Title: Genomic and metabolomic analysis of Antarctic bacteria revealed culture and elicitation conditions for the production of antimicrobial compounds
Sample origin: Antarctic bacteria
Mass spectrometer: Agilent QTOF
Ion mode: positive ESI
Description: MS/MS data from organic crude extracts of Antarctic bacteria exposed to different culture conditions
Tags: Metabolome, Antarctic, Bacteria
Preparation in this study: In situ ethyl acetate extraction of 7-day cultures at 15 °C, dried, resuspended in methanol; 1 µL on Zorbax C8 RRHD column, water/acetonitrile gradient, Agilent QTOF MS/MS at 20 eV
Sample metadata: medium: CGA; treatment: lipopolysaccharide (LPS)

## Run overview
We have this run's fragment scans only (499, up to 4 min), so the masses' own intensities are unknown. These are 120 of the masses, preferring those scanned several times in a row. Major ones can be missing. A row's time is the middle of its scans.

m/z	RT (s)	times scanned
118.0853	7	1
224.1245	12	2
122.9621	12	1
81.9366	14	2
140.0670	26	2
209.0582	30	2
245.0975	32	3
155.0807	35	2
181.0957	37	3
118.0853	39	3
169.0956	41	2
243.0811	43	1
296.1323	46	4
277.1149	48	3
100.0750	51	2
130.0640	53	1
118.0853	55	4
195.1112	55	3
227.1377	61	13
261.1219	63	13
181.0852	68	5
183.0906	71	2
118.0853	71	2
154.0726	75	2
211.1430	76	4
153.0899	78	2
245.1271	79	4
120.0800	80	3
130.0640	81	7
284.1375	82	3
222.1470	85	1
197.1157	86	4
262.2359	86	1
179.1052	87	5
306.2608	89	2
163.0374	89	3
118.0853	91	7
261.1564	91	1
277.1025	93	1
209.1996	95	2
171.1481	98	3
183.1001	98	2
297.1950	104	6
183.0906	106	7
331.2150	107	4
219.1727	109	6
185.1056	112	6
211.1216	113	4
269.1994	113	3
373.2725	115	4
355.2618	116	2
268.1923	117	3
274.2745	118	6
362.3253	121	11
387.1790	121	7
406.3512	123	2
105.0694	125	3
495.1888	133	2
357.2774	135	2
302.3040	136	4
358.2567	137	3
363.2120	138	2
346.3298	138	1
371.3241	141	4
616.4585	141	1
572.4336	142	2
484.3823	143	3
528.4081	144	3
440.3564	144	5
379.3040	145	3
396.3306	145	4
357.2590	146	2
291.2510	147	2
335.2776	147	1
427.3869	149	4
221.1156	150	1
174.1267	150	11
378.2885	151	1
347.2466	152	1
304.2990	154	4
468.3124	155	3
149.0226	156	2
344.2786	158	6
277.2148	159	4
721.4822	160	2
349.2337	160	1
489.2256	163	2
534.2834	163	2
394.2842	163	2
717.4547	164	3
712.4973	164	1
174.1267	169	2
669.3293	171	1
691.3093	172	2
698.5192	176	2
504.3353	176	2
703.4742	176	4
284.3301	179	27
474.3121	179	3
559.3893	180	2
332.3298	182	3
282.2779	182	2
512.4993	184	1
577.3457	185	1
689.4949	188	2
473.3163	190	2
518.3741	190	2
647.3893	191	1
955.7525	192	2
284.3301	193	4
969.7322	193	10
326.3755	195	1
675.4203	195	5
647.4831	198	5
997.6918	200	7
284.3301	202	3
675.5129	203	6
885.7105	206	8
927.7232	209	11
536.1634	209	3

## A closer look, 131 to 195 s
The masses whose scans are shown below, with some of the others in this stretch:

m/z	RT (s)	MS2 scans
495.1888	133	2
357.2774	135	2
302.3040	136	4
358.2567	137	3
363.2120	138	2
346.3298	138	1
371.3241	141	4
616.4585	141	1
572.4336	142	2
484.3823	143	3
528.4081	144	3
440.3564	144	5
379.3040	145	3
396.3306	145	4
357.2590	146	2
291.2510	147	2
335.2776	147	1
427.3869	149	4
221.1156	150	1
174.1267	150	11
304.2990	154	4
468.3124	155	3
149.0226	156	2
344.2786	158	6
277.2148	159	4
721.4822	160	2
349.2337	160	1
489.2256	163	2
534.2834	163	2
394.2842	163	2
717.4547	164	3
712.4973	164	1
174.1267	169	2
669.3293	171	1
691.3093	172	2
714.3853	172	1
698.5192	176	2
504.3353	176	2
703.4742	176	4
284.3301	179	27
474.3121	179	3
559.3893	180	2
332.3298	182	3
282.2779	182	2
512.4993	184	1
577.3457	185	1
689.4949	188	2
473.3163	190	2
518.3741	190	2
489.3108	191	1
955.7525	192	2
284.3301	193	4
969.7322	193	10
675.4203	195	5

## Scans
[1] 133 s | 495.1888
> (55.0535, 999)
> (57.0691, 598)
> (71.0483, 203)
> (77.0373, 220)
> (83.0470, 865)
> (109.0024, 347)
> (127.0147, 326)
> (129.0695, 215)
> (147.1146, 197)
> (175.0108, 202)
Fragments with one fitting formula: 129.0695 C10H9+, 57.0691 C4H9+, 55.0535 C4H7+. No formula scored well. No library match.

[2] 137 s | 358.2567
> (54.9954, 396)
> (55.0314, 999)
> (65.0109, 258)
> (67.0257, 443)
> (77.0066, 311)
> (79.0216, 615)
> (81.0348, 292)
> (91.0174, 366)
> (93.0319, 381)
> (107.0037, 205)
Fragments with one fitting formula: 81.0348 C5H5O+. No formula scored well. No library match.

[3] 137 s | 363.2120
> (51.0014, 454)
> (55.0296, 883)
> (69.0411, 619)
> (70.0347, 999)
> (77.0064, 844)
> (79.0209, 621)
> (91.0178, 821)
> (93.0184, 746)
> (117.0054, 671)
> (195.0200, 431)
Fragments with one fitting formula: 55.0296 C2H3N2+. No formula scored well. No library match.

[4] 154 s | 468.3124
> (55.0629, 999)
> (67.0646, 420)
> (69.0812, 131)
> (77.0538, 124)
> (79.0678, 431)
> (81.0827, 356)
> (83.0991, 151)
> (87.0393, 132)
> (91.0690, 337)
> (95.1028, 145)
No formula scored well. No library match.

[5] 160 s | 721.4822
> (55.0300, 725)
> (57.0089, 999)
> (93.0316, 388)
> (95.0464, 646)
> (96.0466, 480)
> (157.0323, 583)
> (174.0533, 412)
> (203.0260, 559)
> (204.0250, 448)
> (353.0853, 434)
Ion formula probably C39H71NaO8P+. This ion alone may not settle the call.

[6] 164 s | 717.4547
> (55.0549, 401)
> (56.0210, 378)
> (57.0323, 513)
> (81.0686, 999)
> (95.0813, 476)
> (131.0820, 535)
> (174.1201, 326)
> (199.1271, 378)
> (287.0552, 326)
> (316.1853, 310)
Fragments with one fitting formula: 57.0323 C3H5O+, 55.0549 C4H7+. No formula scored well. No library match.

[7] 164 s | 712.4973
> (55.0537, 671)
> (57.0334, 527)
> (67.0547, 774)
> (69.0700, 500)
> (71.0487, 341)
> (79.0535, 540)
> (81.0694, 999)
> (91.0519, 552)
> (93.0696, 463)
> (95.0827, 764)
Fragments with one fitting formula: 69.0700 C5H9+, 67.0547 C5H7+, 57.0334 C3H5O+, 55.0537 C4H7+. No formula scored well. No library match.

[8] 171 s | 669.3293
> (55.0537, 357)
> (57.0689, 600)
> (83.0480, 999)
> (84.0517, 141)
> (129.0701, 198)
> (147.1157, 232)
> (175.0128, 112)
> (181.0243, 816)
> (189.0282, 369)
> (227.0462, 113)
Fragments with one fitting formula: 129.0701 C10H9+, 57.0689 C4H9+, 55.0537 C4H7+. No formula scored well. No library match.

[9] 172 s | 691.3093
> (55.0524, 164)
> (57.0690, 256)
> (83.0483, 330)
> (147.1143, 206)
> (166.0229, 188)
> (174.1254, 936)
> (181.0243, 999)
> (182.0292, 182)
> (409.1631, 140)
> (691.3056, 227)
Fragments with one fitting formula: 166.0229 C6H4N3O3+, 57.0690 C4H9+, 55.0524 C4H7+. No formula scored well. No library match.

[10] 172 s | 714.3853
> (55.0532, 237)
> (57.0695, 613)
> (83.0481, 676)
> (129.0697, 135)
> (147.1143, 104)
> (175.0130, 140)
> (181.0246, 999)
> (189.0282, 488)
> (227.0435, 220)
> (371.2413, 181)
Fragments with one fitting formula: 129.0697 C10H9+, 57.0695 C4H9+, 55.0532 C4H7+. No formula scored well. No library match.

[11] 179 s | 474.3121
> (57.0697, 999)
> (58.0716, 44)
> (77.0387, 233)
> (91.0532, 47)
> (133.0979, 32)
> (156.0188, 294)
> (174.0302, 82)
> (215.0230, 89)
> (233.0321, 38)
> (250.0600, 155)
Ion formula probably C28H45NO3P+.
Structure candidates for C28H44NO3P [M+H]+, most likely first: CC(C)(C)c1ccc(OP(N)(=O)Oc2ccc(C(C)(C)C)cc2C(C)(C)C)c(C(C)(C)C)c1 (in silico), p=15%; other, p=85%

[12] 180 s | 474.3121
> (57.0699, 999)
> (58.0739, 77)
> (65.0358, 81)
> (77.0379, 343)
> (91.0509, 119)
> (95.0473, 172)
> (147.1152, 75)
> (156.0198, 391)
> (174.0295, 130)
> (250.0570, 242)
Ion formula probably C28H45NO3P+.
Structure candidates for C28H44NO3P [M+H]+, most likely first: CC(C)(C)c1ccc(OP(N)(=O)Oc2ccc(C(C)(C)C)cc2C(C)(C)C)c(C(C)(C)C)c1 (in silico), p=15%; other, p=85%

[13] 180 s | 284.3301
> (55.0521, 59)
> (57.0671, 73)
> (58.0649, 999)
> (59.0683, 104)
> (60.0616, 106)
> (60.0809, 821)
Likely cetrimonium, CCCCCCCCCCCCCCCC[N+](C)(C)C or a close isomer (C19H42N, [M]+). Likely class: Organonitrogen compounds.

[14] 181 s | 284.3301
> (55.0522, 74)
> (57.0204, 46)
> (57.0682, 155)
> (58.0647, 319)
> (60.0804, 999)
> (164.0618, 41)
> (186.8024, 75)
Peaks explained: 60.0804 C3H10N+, 58.0647 C3H8N+, 57.0682 C4H9+. Likely cetrimonium, CCCCCCCCCCCCCCCC[N+](C)(C)C or a close isomer (C19H42N, [M]+). Likely class: Organonitrogen compounds.

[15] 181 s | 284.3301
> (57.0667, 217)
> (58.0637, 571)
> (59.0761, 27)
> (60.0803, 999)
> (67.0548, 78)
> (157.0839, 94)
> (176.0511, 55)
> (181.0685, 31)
Peaks explained: 60.0803 C3H10N+, 58.0637 C3H8N+. Likely cetrimonium, CCCCCCCCCCCCCCCC[N+](C)(C)C or a close isomer (C19H42N, [M]+). Likely class: Organonitrogen compounds.

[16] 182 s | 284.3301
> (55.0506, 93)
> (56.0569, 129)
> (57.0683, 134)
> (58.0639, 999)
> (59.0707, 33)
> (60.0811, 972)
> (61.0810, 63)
Likely cetrimonium, CCCCCCCCCCCCCCCC[N+](C)(C)C or a close isomer (C19H42N, [M]+). Likely class: Organonitrogen compounds.

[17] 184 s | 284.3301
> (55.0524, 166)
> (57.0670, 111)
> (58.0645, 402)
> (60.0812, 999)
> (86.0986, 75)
Likely cetrimonium, CCCCCCCCCCCCCCCC[N+](C)(C)C or a close isomer (C19H42N, [M]+).

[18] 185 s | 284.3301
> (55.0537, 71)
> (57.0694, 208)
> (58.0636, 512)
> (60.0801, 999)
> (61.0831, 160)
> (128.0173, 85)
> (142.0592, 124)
Likely cetrimonium, CCCCCCCCCCCCCCCC[N+](C)(C)C or a close isomer (C19H42N, [M]+). Likely class: Organonitrogen compounds.

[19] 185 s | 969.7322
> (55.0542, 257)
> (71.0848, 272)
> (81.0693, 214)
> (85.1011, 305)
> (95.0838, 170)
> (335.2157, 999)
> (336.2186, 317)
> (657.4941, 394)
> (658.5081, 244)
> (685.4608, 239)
Ion formula probably C57H102NaO10+.

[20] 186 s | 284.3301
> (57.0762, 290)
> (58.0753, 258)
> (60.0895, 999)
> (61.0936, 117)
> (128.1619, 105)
Ion formula probably C19H42N+. Some main peaks are unassigned, so the spectrum may be mixed.

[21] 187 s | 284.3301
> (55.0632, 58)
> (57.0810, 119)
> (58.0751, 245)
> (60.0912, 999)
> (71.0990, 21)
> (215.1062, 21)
Composition C19H42N+; not identified further. This scan alone may not settle the call. Some main peaks are unassigned, so the spectrum may be mixed.

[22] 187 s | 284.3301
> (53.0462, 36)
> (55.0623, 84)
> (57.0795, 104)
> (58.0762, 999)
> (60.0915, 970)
Composition C19H42N+; not identified further. This scan alone may not settle the call. Some main peaks are unassigned, so the spectrum may be mixed.

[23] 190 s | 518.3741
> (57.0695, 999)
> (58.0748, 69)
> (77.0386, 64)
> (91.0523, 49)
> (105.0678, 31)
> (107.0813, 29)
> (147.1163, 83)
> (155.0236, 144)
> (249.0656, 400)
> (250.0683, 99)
Likely formula C31H49O3P ([M+NH4]+, ion C31H53NO3P+).

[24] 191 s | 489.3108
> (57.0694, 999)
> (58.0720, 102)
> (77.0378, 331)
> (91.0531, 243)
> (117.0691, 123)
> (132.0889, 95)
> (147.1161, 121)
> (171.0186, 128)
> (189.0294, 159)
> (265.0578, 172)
Fragments with one fitting formula: 57.0694 C4H9+. No formula scored well. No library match.

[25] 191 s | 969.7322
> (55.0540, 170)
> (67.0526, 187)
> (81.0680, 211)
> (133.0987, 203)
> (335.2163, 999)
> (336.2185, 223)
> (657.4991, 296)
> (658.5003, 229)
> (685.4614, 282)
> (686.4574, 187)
Ion formula probably C57H102NaO10+.

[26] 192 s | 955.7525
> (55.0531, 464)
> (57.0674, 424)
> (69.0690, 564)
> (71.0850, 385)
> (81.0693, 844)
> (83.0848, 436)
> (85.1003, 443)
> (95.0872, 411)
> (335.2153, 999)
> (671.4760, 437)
Peaks explained: 335.2153 C18H32NaO4+, 85.1003 C6H13+, 83.0848 C6H11+, 81.0693 C6H9+, 69.0690 C5H9+, 55.0531 C4H7+. Ion formula probably C57H104NaO9+.

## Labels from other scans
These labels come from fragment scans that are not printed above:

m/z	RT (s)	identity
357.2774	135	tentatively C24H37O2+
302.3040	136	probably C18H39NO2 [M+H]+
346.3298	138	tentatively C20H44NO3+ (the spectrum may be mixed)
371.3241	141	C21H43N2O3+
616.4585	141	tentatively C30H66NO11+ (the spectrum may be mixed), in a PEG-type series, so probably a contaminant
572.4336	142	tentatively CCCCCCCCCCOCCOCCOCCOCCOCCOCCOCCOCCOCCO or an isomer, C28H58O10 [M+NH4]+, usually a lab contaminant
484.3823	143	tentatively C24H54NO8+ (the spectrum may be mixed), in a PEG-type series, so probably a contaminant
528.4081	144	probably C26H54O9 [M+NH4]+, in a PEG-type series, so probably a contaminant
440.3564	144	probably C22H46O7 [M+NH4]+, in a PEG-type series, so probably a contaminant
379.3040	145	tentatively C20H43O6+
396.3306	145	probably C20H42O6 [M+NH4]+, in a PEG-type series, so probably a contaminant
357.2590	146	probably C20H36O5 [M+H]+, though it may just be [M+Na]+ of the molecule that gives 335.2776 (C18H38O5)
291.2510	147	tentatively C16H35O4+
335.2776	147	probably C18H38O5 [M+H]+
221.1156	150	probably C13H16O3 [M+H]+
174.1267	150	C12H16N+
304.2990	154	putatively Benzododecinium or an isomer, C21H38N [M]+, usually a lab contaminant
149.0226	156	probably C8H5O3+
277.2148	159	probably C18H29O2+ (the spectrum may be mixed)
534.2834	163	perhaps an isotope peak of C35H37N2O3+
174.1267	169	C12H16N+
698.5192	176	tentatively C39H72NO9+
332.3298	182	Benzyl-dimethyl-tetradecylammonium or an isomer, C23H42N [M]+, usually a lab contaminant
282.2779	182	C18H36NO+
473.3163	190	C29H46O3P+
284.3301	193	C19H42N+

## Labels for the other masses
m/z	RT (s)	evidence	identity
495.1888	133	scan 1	no label
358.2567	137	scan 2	no label
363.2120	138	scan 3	no label
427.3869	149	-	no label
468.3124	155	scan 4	no label
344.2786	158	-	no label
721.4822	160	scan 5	tentatively C39H71NaO8P+
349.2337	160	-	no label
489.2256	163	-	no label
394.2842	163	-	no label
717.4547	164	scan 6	no label
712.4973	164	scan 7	no label
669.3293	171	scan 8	no label
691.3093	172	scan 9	no label
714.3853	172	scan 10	no label
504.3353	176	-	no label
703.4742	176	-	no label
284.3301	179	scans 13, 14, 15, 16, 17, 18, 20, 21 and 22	likely cetrimonium or an isomer, C19H42N [M]+, usually a lab contaminant
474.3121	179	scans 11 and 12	tentatively C28H45NO3P+
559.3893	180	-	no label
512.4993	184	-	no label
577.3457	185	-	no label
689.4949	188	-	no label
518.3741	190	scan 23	probably C31H49O3P [M+NH4]+
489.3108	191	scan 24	no label
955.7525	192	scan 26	tentatively C57H104NaO9+
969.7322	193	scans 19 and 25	tentatively C57H102NaO10+
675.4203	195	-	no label